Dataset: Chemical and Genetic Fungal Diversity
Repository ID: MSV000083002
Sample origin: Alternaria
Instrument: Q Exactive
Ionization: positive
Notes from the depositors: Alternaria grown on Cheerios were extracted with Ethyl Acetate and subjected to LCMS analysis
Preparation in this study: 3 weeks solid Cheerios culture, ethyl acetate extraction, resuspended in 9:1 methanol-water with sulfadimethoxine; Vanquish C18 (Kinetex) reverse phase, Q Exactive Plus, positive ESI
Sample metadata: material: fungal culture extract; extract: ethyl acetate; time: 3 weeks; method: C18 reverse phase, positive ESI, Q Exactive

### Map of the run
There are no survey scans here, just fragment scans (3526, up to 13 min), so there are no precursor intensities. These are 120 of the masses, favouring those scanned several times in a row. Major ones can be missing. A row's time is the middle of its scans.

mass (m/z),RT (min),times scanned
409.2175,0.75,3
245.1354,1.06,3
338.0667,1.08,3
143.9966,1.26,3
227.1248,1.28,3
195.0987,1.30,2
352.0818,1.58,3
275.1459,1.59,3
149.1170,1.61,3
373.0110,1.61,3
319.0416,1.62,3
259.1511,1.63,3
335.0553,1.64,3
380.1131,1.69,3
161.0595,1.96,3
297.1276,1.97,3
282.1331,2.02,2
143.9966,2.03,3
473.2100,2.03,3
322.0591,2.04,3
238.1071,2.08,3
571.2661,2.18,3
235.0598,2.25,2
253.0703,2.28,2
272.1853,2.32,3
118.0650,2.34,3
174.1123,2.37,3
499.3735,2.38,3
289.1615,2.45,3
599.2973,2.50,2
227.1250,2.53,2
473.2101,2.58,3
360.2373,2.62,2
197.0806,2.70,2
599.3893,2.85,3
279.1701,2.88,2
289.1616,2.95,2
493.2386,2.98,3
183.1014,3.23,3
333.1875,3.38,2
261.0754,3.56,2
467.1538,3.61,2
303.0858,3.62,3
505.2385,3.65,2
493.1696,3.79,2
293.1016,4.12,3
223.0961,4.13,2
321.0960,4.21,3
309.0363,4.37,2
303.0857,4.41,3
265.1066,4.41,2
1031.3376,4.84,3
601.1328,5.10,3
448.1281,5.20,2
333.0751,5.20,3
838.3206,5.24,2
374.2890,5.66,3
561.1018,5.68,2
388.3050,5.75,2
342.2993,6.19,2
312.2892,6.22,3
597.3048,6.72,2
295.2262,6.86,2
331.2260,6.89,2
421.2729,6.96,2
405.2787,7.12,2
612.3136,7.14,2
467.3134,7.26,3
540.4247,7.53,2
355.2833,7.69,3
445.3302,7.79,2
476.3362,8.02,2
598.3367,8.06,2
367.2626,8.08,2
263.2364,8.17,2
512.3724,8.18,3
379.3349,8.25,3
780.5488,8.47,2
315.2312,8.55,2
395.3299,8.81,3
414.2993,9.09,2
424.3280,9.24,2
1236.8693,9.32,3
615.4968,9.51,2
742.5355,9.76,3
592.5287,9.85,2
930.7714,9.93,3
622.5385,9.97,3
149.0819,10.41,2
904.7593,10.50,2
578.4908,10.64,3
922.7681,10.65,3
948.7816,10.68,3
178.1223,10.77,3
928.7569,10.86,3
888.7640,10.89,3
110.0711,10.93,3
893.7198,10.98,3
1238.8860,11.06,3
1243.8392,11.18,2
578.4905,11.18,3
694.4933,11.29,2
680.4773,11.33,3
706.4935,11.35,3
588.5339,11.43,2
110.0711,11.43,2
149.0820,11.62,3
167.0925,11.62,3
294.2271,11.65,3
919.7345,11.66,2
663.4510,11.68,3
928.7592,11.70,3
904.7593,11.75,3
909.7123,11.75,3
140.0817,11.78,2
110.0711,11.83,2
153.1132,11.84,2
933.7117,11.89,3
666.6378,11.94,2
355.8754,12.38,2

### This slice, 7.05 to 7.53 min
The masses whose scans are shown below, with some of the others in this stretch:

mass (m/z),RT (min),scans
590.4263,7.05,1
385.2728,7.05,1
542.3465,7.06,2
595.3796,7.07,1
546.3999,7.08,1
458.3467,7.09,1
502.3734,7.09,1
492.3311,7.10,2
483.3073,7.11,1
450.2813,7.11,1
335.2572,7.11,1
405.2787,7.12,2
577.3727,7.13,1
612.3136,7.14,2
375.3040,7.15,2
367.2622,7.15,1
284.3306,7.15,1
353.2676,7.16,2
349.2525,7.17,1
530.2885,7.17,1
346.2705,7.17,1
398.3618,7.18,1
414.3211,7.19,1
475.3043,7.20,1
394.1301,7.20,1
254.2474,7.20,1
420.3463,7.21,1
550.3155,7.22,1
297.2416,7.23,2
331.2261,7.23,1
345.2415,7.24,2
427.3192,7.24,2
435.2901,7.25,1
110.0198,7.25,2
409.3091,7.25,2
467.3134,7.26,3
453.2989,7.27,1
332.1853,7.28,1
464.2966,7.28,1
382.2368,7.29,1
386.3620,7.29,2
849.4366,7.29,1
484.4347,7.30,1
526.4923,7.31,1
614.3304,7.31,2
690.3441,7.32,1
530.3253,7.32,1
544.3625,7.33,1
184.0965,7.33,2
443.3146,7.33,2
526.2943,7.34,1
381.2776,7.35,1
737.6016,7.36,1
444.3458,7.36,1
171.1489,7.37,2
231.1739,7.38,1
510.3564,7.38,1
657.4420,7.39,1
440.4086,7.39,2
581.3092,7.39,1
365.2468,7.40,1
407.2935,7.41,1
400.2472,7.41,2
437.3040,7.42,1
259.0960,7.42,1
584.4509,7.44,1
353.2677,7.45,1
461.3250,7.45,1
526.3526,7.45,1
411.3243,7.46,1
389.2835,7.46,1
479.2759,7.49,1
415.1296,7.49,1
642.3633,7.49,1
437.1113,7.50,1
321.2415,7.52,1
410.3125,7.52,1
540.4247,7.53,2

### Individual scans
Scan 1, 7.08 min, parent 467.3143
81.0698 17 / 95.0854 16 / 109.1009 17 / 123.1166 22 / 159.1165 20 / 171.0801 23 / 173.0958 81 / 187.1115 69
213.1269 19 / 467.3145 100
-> C30H43O4+; most likely C30H42O4 as [M+H]+. No structure assigned. Confidence 0.73.
Assigned peaks:
  m/z 467.3145 precursor
  m/z 213.1269 C15H17O+
  m/z 187.1115 C13H15O+
  m/z 173.0958 C12H13O+
  m/z 171.0801 C12H11O+
  m/z 159.1165 C12H15+
  m/z 123.1166 C9H15+
  m/z 109.1009 C8H13+
  m/z 95.0854 C7H11+
  m/z 81.0698 C6H9+
Possible structures for C30H42O4 [M+H]+ (probability):
  CC(=O)OC1CCC2(C)C(=CC(=O)C3=C2CCC2(C)C3C(=O)CC2C(C)C=CC(C)C(C)C)C1 (in silico): 11%
  CC(C1CC2(C)OC(C)(O1)OC2(C)C)C1CCC2C3C=CC4=CC(=O)C=CC4(C)C3CCC12C: 3%
  not listed: 86%

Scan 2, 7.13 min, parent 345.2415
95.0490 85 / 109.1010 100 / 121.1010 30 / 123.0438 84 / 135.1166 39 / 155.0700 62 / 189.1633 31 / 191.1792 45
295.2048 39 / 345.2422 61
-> Ion formula C22H33O3+; adduct and structure open. Confidence 1.00. Likely class: Prenol lipids.
Assigned peaks:
  m/z 345.2422 precursor
  m/z 295.2048 C21H27O+
  m/z 191.1792 C14H23+
  m/z 189.1633 C14H21+
  m/z 155.0700 C8H11O3+
  m/z 135.1166 C10H15+
  m/z 123.0438 C7H7O2+
  m/z 121.1010 C9H13+
  m/z 109.1010 C8H13+
  m/z 95.0490 C6H7O+

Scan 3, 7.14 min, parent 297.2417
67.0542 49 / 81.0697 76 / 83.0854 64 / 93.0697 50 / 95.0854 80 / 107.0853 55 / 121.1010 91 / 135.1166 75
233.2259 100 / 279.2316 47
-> Ion formula C18H33O3+; adduct and structure open. Confidence 1.00.
Assigned peaks:
  m/z 279.2316 C18H31O2+
  m/z 233.2259 C17H29+
  m/z 135.1166 C10H15+
  m/z 121.1010 C9H13+
  m/z 107.0853 C8H11+
  m/z 95.0854 C7H11+
  m/z 93.0697 C7H9+
  m/z 83.0854 C6H11+
  m/z 81.0697 C6H9+
  m/z 67.0542 C5H7+

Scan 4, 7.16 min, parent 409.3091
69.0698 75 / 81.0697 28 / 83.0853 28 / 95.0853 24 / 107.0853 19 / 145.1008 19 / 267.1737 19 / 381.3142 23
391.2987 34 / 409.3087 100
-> Ion formula C28H41O2+; adduct and structure open. Confidence 0.93.
Assigned peaks:
  m/z 409.3087 precursor
  m/z 391.2987 C28H39O+
  m/z 381.3142 C27H41O+
  m/z 267.1737 C19H23O+
  m/z 145.1008 C11H13+
  m/z 107.0853 C8H11+
  m/z 95.0853 C7H11+
  m/z 83.0853 C6H11+
  m/z 81.0697 C6H9+
  m/z 69.0698 C5H9+

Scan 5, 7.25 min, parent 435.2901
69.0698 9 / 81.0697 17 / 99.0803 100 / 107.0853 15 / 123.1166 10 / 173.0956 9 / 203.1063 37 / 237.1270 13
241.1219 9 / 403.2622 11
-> Best ion formula, uncertain: C29H39O3+. This ion alone may not settle the call. Confidence 0.77.
Assigned peaks:
  m/z 403.2622 C28H35O2+
  m/z 241.1219 C16H17O2+
  m/z 237.1270 C17H17O+
  m/z 203.1063 C13H15O2+
  m/z 173.0956 C12H13O+
  m/z 123.1166 C9H15+
  m/z 107.0853 C8H11+
  m/z 99.0803 C6H11O+
  m/z 81.0697 C6H9+
  m/z 69.0698 C5H9+

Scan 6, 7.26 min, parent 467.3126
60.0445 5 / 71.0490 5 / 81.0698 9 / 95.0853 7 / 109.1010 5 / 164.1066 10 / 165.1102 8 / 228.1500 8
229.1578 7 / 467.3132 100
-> Best ion formula, uncertain: C30H43O4+. A better scan would help confirm this. Confidence 0.80.
Assigned peaks:
  m/z 467.3132 precursor
  m/z 229.1578 C16H21O+
  m/z 228.1500 C16H20O+•
  m/z 109.1010 C8H13+
  m/z 95.0853 C7H11+
  m/z 81.0698 C6H9+
  m/z 71.0490 C4H7O+

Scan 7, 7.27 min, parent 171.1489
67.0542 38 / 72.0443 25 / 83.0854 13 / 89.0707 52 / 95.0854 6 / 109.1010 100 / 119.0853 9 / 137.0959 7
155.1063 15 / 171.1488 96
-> C9H19N2O+; most likely C9H18N2O as [M+H]+. No structure assigned. Confidence 0.96.
Assigned peaks:
  m/z 171.1488 precursor
  m/z 109.1010 C8H13+
  m/z 95.0854 C7H11+
  m/z 89.0707 C3H9N2O+
  m/z 83.0854 C6H11+
  m/z 72.0443 C3H6NO+
  m/z 67.0542 C5H7+

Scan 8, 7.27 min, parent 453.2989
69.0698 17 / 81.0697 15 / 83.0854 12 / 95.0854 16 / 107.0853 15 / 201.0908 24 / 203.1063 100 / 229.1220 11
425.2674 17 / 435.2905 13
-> Ion formula C29H41O4+; adduct and structure open. Confidence 1.00.
Assigned peaks:
  m/z 425.2674 C27H37O4+
  m/z 229.1220 C15H17O2+
  m/z 203.1063 C13H15O2+
  m/z 201.0908 C13H13O2+
  m/z 107.0853 C8H11+
  m/z 95.0854 C7H11+
  m/z 83.0854 C6H11+
  m/z 81.0697 C6H9+
  m/z 69.0698 C5H9+

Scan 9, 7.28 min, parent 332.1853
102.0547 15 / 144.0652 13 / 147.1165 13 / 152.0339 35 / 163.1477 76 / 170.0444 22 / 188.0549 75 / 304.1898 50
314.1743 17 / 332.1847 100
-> Ion formula C19H26NO4+; adduct and structure open. Confidence 1.00.
Assigned peaks:
  m/z 332.1847 precursor
  m/z 314.1743 C19H24NO3+
  m/z 304.1898 C18H26NO3+
  m/z 170.0444 C7H8NO4+
  m/z 163.1477 C12H19+
  m/z 152.0339 C7H6NO3+
  m/z 147.1165 C11H15+
  m/z 144.0652 C6H10NO3+
  m/z 102.0547 C4H8NO2+

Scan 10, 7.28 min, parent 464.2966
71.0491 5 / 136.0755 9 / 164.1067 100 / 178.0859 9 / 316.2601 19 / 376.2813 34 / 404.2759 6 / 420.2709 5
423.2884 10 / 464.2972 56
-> By mass alone: 164.1067 C10H14NO+, 136.0755 C8H10NO+.

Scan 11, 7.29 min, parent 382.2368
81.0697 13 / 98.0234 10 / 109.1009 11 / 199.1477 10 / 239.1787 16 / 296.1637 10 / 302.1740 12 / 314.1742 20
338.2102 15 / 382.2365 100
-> Ion formula C24H32NO3+; adduct and structure open. Confidence 1.00.
Assigned peaks:
  m/z 382.2365 precursor
  m/z 338.2102 C22H28NO2+
  m/z 314.1742 C19H24NO3+
  m/z 302.1740 C18H24NO3+
  m/z 296.1637 C19H22NO2+
  m/z 239.1787 C18H23+
  m/z 199.1477 C15H19+
  m/z 109.1009 C8H13+
  m/z 98.0234 C4H4NO2+
  m/z 81.0697 C6H9+

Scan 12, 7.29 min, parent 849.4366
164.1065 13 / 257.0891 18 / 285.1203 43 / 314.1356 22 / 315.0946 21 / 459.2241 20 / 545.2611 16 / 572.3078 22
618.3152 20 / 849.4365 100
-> By mass alone: 164.1065 C10H14NO+.

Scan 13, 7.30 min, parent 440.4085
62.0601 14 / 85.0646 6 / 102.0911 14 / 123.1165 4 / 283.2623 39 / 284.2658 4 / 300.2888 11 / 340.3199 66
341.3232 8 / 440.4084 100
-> C27H54NO3+; most likely C27H53NO3 as [M+H]+. No structure assigned. Confidence 0.98.
Assigned peaks:
  m/z 440.4084 precursor
  m/z 340.3199 C21H42NO2+
  m/z 300.2888 C18H38NO2+
  m/z 283.2623 C18H35O2+
  m/z 123.1165 C9H15+
  m/z 102.0911 C5H12NO+
  m/z 85.0646 C5H9O+
  m/z 62.0601 C2H8NO+
Possible structures for C27H53NO3 [M+H]+ (probability):
  CCCCCCCCCCCCCCCC(=O)OCCN1C(C)(C)CC(O)CC1(C)C (in silico): 20%
  not listed: 80%

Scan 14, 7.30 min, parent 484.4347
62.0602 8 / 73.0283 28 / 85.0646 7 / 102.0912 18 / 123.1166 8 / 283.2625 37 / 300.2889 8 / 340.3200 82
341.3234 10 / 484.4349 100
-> Best ion formula, uncertain: C29H58NO4+. Confidence 0.88.
Assigned peaks:
  m/z 484.4349 precursor
  m/z 340.3200 C21H42NO2+
  m/z 300.2889 C18H38NO2+
  m/z 283.2625 C18H35O2+
  m/z 123.1166 C9H15+
  m/z 102.0912 C5H12NO+
  m/z 85.0646 C5H9O+
  m/z 73.0283 C3H5O2+
  m/z 62.0602 C2H8NO+

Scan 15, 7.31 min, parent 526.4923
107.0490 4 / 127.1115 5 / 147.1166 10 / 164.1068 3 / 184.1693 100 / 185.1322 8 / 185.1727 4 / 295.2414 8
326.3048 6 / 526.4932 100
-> Best ion formula, uncertain: C31H64N3O3+. Confidence 0.70.
Assigned peaks:
  m/z 526.4932 precursor
  m/z 326.3048 C20H40NO2+
  m/z 185.1322 C14H17+
  m/z 184.1693 C11H22NO+
  m/z 147.1166 C11H15+
  m/z 127.1115 C8H15O+
  m/z 107.0490 C7H7O+
Possible structures for C31H63N3O3 [M+H]+ (probability):
  CCCCCCCC(=O)NCCCNCCCCNC(=O)CCCCCCCCCCCCCCCO (in silico): 6%
  CCCCCCCCCCCCCC(O)CC(=O)NCCCCNCCCNC(=O)CCCCCCC (in silico): 4%
  not listed: 90%

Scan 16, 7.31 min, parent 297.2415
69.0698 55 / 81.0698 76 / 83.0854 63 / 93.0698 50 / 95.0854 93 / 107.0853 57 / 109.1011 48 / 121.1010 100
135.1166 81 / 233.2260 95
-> Ion formula C18H33O3+; adduct and structure open. Confidence 1.00.
Assigned peaks:
  m/z 233.2260 C17H29+
  m/z 135.1166 C10H15+
  m/z 121.1010 C9H13+
  m/z 109.1011 C8H13+
  m/z 107.0853 C8H11+
  m/z 95.0854 C7H11+
  m/z 93.0698 C7H9+
  m/z 83.0854 C6H11+
  m/z 81.0698 C6H9+
  m/z 69.0698 C5H9+

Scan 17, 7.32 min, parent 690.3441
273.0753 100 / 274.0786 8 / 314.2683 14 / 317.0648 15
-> Candidate ion formulas, none certain: C29H57NO15P+, score 0.40.

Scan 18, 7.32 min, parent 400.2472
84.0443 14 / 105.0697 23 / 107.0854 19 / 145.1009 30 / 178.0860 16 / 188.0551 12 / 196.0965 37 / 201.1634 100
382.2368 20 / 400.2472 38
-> Level 3: C24H33NO4 | [M+H]+ | Altersetin or isomer | C1(=O)C(=C(O)C2(C)C(C=CC=CC)C=CC3CC(C)CCC32)C(O)=NC1C(C)O The spectrum does not separate it from CC=CC=CC1C=CC2CC(C)CCC2C1(C)C(=O)c1c(O)[nH]c(C(C)O)c1O.
Assigned peaks:
  m/z 400.2472 precursor
  m/z 382.2368 C24H32NO3+
  m/z 201.1634 C15H21+
  m/z 196.0965 C10H14NO3+
  m/z 178.0860 C10H12NO2+
  m/z 145.1009 C11H13+
  m/z 107.0854 C8H11+
  m/z 105.0697 C8H9+
  m/z 84.0443 C4H6NO+

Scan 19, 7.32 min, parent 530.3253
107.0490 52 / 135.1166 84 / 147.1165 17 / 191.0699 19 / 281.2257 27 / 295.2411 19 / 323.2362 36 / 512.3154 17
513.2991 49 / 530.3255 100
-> Ion formula C34H44NO4+; adduct and structure open. Confidence 0.97.
Assigned peaks:
  m/z 530.3255 precursor
  m/z 513.2991 C34H41O4+
  m/z 512.3154 C34H42NO3+
  m/z 323.2362 C23H31O+
  m/z 295.2411 C22H31+
  m/z 281.2257 C21H29+
  m/z 191.0699 C11H11O3+
  m/z 147.1165 C11H15+
  m/z 135.1166 C10H15+
  m/z 107.0490 C7H7O+

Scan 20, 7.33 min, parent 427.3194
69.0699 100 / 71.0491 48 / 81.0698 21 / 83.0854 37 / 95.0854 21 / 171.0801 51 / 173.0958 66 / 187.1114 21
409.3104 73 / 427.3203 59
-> Ion formula C28H43O3+; adduct and structure open. Confidence 1.00.
Assigned peaks:
  m/z 427.3203 precursor
  m/z 409.3104 C28H41O2+
  m/z 187.1114 C13H15O+
  m/z 173.0958 C12H13O+
  m/z 171.0801 C12H11O+
  m/z 95.0854 C7H11+
  m/z 83.0854 C6H11+
  m/z 81.0698 C6H9+
  m/z 71.0491 C4H7O+
  m/z 69.0699 C5H9+

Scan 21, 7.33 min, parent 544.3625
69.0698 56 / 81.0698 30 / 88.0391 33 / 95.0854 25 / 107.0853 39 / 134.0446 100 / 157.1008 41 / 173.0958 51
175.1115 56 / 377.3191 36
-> C32H50NO6+; most likely C32H49NO6 as [M+H]+. No structure assigned. Confidence 0.91.
Assigned peaks:
  m/z 377.3191 C28H41+
  m/z 175.1115 C12H15O+
  m/z 173.0958 C12H13O+
  m/z 157.1008 C12H13+
  m/z 134.0446 C4H8NO4+
  m/z 107.0853 C8H11+
  m/z 95.0854 C7H11+
  m/z 88.0391 C3H6NO2+
  m/z 81.0698 C6H9+
  m/z 69.0698 C5H9+

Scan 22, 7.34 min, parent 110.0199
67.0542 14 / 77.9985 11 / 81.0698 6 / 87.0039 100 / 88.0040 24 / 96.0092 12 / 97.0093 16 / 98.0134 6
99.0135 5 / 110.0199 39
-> Reads as inorganic or metal-containing ion. A better scan would help confirm this. Confidence 0.89.

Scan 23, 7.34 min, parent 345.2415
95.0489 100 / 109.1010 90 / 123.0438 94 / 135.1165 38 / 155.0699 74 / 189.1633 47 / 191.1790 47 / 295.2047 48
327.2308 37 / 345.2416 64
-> Ion formula C22H33O3+; adduct and structure open. Confidence 1.00. Likely class: Prenol lipids.
Assigned peaks:
  m/z 345.2416 precursor
  m/z 327.2308 C22H31O2+
  m/z 295.2047 C21H27O+
  m/z 191.1790 C14H23+
  m/z 189.1633 C14H21+
  m/z 155.0699 C8H11O3+
  m/z 135.1165 C10H15+
  m/z 123.0438 C7H7O2+
  m/z 109.1010 C8H13+
  m/z 95.0489 C6H7O+

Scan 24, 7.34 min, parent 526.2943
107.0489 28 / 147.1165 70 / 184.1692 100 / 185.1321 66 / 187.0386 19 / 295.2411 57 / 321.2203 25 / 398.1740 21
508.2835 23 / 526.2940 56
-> Ion formula C34H40NO4+; adduct and structure open. Confidence 0.93.
Assigned peaks:
  m/z 526.2940 precursor
  m/z 508.2835 C34H38NO3+
  m/z 398.1740 C26H24NO3+
  m/z 321.2203 C23H29O+
  m/z 295.2411 C22H31+
  m/z 187.0386 C11H7O3+
  m/z 185.1321 C14H17+
  m/z 184.1692 C11H22NO+
  m/z 147.1165 C11H15+
  m/z 107.0489 C7H7O+

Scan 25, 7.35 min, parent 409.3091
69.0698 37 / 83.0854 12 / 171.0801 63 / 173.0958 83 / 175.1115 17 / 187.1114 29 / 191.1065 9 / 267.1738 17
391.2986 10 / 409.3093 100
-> Best ion formula, uncertain: C28H41O2+. Confidence 0.59.
Assigned peaks:
  m/z 409.3093 precursor
  m/z 391.2986 C28H39O+
  m/z 267.1738 C19H23O+
  m/z 191.1065 C12H15O2+
  m/z 187.1114 C13H15O+
  m/z 175.1115 C12H15O+
  m/z 173.0958 C12H13O+
  m/z 171.0801 C12H11O+
  m/z 83.0854 C6H11+
  m/z 69.0698 C5H9+

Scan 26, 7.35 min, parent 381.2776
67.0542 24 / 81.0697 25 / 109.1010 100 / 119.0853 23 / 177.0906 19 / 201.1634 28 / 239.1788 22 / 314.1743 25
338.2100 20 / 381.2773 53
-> C26H37O2+; most likely C26H40O4 as [M+H-2H2O]+. No structure assigned. Confidence 0.80. Likely class: Prenol lipids.
Assigned peaks:
  m/z 381.2773 precursor
  m/z 239.1788 C18H23+
  m/z 201.1634 C15H21+
  m/z 177.0906 C11H13O2+
  m/z 119.0853 C9H11+
  m/z 109.1010 C8H13+
  m/z 81.0697 C6H9+
  m/z 67.0542 C5H7+
Possible structures for C26H40O4 [M+H-2H2O]+ (probability):
  COC1CC2C(C)(CCC23OC(C=C(C)C)CC3C)CC2C3C1=COC3CC2(C)O: 11%
  not listed: 89%

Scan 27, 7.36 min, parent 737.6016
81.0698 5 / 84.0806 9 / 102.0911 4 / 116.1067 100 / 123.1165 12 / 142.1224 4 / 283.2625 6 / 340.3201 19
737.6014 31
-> Candidate ion formulas, none certain: C43H81N2O7+, score 0.81. Assuming C43H81N2O7+: fragments: 340.3201 C21H42NO2+, 283.2625 C18H35O2+, 142.1224 C8H16NO+, 123.1165 C9H15+, 116.1067 C6H14NO+, 84.0806 C5H10N+, 81.0698 C6H9+.

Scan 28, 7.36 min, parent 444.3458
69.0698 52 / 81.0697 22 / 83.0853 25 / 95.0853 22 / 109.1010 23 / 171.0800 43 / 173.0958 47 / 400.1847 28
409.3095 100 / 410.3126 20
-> Best ion formula, uncertain: C28H46NO3+. Confidence 0.83.
Assigned peaks:
  m/z 409.3095 C28H41O2+
  m/z 173.0958 C12H13O+
  m/z 171.0800 C12H11O+
  m/z 109.1010 C8H13+
  m/z 95.0853 C7H11+
  m/z 83.0853 C6H11+
  m/z 81.0697 C6H9+
  m/z 69.0698 C5H9+

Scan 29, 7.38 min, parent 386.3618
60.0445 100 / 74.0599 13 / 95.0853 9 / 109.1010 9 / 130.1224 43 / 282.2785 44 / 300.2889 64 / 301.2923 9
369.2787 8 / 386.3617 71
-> Ion formula C23H48NO3+; adduct and structure open. Confidence 0.96.
Assigned peaks:
  m/z 386.3617 precursor
  m/z 300.2889 C18H38NO2+
  m/z 282.2785 C18H36NO+
  m/z 130.1224 C7H16NO+
  m/z 109.1010 C8H13+
  m/z 95.0853 C7H11+
  m/z 74.0599 C3H8NO+
  m/z 60.0445 C2H6NO+

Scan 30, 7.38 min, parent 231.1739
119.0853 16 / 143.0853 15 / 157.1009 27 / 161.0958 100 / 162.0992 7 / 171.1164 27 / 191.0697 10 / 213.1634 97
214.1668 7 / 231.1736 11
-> Ion formula C16H23O+; adduct and structure open. Confidence 0.99.
Assigned peaks:
  m/z 231.1736 precursor
  m/z 213.1634 C16H21+
  m/z 171.1164 C13H15+
  m/z 161.0958 C11H13O+
  m/z 157.1009 C12H13+
  m/z 143.0853 C11H11+
  m/z 119.0853 C9H11+

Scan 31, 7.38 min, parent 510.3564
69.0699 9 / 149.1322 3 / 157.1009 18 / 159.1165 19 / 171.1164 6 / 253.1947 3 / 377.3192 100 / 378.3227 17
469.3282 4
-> Best ion formula, uncertain: C32H48NO4+. Confidence 0.88.
Assigned peaks:
  m/z 377.3192 C28H41+
  m/z 171.1164 C13H15+
  m/z 159.1165 C12H15+
  m/z 157.1009 C12H13+
  m/z 69.0699 C5H9+

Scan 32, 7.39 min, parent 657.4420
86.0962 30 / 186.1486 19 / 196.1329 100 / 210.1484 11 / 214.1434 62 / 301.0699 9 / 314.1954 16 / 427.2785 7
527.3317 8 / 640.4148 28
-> [M+NH4]+, C33H57N3O9, CC(C)C1OC(=O)C(C(C)C)N(C)C(=O)C(C(C)C)OC(=O)C(C(C)C)N(C)C(=O)C(C(C)C)OC(=O)C(C(C)C)N(C)C1=O, Enniatin B [level 2]. Class: Organic acids and derivatives > Peptidomimetics.
Assigned peaks:
  m/z 640.4148 C33H58N3O9+
  m/z 527.3317 C27H47N2O8+
  m/z 427.2785 C22H39N2O6+
  m/z 314.1954 C16H28NO5+
  m/z 214.1434 C11H20NO3+
  m/z 210.1484 C12H20NO2+
  m/z 196.1329 C11H18NO2+
  m/z 186.1486 C10H20NO2+
  m/z 86.0962 C5H12N+

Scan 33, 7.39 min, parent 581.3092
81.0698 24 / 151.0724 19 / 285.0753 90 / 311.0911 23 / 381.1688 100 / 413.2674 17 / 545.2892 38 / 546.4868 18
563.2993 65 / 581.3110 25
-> Ion formula C34H45O8+; adduct and structure open. Confidence 0.93.
Assigned peaks:
  m/z 581.3110 precursor
  m/z 563.2993 C34H43O7+
  m/z 545.2892 C34H41O6+
  m/z 413.2674 C26H37O4+
  m/z 381.1688 C23H25O5+
  m/z 311.0911 C18H15O5+
  m/z 285.0753 C16H13O5+
  m/z 81.0698 C6H9+

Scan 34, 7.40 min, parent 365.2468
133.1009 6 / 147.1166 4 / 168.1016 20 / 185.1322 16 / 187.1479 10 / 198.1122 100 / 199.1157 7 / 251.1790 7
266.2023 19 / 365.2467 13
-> Best ion formula, uncertain: C25H33O2+. Some main peaks are unassigned, so the spectrum may be mixed.

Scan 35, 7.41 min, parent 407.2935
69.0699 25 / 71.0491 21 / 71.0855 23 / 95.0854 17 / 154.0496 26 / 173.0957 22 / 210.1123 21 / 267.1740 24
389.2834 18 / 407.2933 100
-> Ion formula C28H39O2+; adduct and structure open. This ion alone may not settle the call. Confidence 0.97.
Assigned peaks:
  m/z 407.2933 precursor
  m/z 389.2834 C28H37O+
  m/z 267.1740 C19H23O+
  m/z 173.0957 C12H13O+
  m/z 95.0854 C7H11+
  m/z 71.0855 C5H11+
  m/z 71.0491 C4H7O+
  m/z 69.0699 C5H9+

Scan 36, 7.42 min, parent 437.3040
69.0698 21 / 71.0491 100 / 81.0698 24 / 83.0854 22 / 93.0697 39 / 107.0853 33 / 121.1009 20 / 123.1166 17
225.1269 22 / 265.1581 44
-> Ion formula C29H41O3+; adduct and structure open. This ion alone may not settle the call. Confidence 0.94.
Assigned peaks:
  m/z 265.1581 C19H21O+
  m/z 225.1269 C16H17O+
  m/z 123.1166 C9H15+
  m/z 121.1009 C9H13+
  m/z 107.0853 C8H11+
  m/z 93.0697 C7H9+
  m/z 83.0854 C6H11+
  m/z 81.0698 C6H9+
  m/z 71.0491 C4H7O+
  m/z 69.0698 C5H9+

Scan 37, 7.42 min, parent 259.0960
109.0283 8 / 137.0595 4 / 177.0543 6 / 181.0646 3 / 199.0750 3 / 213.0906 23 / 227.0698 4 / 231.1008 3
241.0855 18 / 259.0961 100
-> Ion formula C15H15O4+; adduct and structure open. Confidence 1.00.
Assigned peaks:
  m/z 259.0961 precursor
  m/z 241.0855 C15H13O3+
  m/z 231.1008 C14H15O3+
  m/z 227.0698 C14H11O3+
  m/z 213.0906 C14H13O2+
  m/z 199.0750 C13H11O2+
  m/z 181.0646 C13H9O+
  m/z 177.0543 C10H9O3+
  m/z 137.0595 C8H9O2+
  m/z 109.0283 C6H5O2+

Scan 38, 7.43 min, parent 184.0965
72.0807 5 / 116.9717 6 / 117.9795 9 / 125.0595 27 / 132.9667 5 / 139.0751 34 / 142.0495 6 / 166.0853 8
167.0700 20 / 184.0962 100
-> Ion formula C9H14NO3+; adduct and structure open. Confidence 0.99.
Assigned peaks:
  m/z 184.0962 precursor
  m/z 167.0700 C9H11O3+
  m/z 166.0853 C9H12NO2+
  m/z 142.0495 C6H8NO3+
  m/z 139.0751 C8H11O2+
  m/z 125.0595 C7H9O2+
  m/z 72.0807 C4H10N+

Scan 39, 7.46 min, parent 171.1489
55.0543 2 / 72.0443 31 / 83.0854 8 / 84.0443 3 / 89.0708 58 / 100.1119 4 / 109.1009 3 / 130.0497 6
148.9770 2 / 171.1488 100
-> C9H19N2O+; most likely C9H18N2O as [M+H]+. No structure assigned. Confidence 0.93.
Assigned peaks:
  m/z 171.1488 precursor
  m/z 109.1009 C8H13+
  m/z 100.1119 C6H14N+
  m/z 89.0708 C3H9N2O+
  m/z 84.0443 C4H6NO+
  m/z 83.0854 C6H11+
  m/z 72.0443 C3H6NO+
Possible structures for C9H18N2O [M+H]+ (probability):
  3-Cyclohexyl-1,1-dimethylurea, CN(C)C(=O)NC1CCCCC1: 14%
  not listed: 86%

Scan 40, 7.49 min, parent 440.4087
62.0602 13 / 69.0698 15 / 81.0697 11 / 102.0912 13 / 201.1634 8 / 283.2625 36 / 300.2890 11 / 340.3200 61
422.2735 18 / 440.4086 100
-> Best ion formula, uncertain: C27H54NO3+. Confidence 0.68.
Assigned peaks:
  m/z 440.4086 precursor
  m/z 340.3200 C21H42NO2+
  m/z 300.2890 C18H38NO2+
  m/z 283.2625 C18H35O2+
  m/z 201.1634 C15H21+
  m/z 102.0912 C5H12NO+
  m/z 81.0697 C6H9+
  m/z 69.0698 C5H9+
  m/z 62.0602 C2H8NO+

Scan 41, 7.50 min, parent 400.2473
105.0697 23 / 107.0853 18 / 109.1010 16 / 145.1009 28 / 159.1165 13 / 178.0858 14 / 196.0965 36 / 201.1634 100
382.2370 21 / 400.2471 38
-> [M+H]+ of C24H33NO4. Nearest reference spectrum Altersetin, C1=CC2CC(C)CCC2C(C)(C(O)=C2C(=O)C(C(C)O)N=C2O)C1C=CC=CC; the fit is partial, so an isomer is as likely. The isomer CC=CC=CC1C=CC2CC(C)CCC2C1(C)C(=O)c1c(O)[nH]c(C(C)O)c1O fits about as well.
Assigned peaks:
  m/z 400.2471 precursor
  m/z 382.2370 C24H32NO3+
  m/z 201.1634 C15H21+
  m/z 196.0965 C10H14NO3+
  m/z 178.0858 C10H12NO2+
  m/z 159.1165 C12H15+
  m/z 145.1009 C11H13+
  m/z 109.1010 C8H13+
  m/z 107.0853 C8H11+
  m/z 105.0697 C8H9+

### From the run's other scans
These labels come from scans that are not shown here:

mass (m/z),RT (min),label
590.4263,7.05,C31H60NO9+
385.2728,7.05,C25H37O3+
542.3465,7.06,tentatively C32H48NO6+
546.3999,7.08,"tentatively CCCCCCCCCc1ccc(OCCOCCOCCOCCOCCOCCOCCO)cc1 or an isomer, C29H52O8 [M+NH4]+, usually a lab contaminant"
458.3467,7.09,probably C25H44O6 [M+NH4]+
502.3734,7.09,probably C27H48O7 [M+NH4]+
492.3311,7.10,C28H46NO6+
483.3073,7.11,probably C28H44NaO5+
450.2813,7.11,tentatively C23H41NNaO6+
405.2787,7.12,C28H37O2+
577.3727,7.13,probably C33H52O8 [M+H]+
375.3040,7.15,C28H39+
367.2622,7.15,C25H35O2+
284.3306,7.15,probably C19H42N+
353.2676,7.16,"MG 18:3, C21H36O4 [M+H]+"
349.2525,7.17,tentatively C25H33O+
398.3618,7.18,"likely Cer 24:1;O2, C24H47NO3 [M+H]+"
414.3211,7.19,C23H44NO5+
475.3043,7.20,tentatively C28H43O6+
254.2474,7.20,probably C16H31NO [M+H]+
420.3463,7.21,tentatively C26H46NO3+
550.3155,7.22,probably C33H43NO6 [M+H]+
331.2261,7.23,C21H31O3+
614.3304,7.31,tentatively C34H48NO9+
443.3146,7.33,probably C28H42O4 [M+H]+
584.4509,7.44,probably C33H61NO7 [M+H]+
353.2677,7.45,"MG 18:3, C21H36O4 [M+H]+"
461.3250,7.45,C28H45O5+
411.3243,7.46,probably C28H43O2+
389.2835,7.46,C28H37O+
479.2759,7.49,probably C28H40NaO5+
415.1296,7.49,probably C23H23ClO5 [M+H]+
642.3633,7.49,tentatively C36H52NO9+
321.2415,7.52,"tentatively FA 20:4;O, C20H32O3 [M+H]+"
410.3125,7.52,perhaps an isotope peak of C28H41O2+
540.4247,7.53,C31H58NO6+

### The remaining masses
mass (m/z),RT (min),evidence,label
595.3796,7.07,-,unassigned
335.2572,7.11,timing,probably [M+H-H2O]+ of the molecule that gives 353.2676 (MG 18:3)
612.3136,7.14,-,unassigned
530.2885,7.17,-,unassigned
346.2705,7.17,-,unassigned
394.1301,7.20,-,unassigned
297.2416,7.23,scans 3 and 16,C18H33O3+
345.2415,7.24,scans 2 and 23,C22H33O3+
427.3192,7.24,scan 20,C28H43O3+
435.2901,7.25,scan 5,tentatively C29H39O3+
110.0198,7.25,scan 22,probably an inorganic or metal-containing ion
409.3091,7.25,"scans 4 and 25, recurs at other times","C28H41O2+ (perhaps background, or a peak's tail)"
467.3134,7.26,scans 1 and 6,probably C30H42O4 [M+H]+
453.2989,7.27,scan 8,C29H41O4+
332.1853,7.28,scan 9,C19H26NO4+
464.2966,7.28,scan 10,unassigned
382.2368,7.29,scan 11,C24H32NO3+
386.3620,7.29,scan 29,C23H48NO3+
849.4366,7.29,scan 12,unassigned
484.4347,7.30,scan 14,tentatively C29H58NO4+
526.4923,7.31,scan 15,tentatively C31H64N3O3+
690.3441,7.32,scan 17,unassigned
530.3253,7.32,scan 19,C34H44NO4+
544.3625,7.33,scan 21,probably C32H49NO6 [M+H]+
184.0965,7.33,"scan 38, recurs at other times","C9H14NO3+ (perhaps background, or a peak's tail)"
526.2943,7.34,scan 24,C34H40NO4+
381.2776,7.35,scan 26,probably C26H40O4 [M+H-2H2O]+
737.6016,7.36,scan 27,unassigned
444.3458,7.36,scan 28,tentatively C28H46NO3+
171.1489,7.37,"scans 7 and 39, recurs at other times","probably C9H18N2O [M+H]+ (perhaps background, or a peak's tail)"
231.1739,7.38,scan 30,C16H23O+
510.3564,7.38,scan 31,tentatively C32H48NO4+
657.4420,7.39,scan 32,"putatively Enniatin B, C33H57N3O9 [M+NH4]+"
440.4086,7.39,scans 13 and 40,probably C27H53NO3 [M+H]+
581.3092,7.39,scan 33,C34H45O8+
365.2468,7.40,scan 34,tentatively C25H33O2+ (the spectrum may be mixed)
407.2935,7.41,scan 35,probably C28H39O2+
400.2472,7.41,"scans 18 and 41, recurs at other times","tentatively Altersetin or an isomer, C24H33NO4 [M+H]+ (perhaps background, or a peak's tail)"
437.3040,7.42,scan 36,probably C29H41O3+
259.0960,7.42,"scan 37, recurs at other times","C15H15O4+ (perhaps background, or a peak's tail)"
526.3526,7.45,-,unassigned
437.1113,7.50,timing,probably [M+Na]+ of the molecule that gives 415.1296 (C23H23ClO5)

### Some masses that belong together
- At 7.16 min, 2 masses probably come from one molecule, MG 18:3 (C21H36O4): 353.2676 [M+H]+ and 335.2572 [M+H-H2O]+.
- At 7.49 min, 2 masses probably come from one molecule, C23H23ClO5: 415.1296 [M+H]+ and 437.1113 [M+Na]+.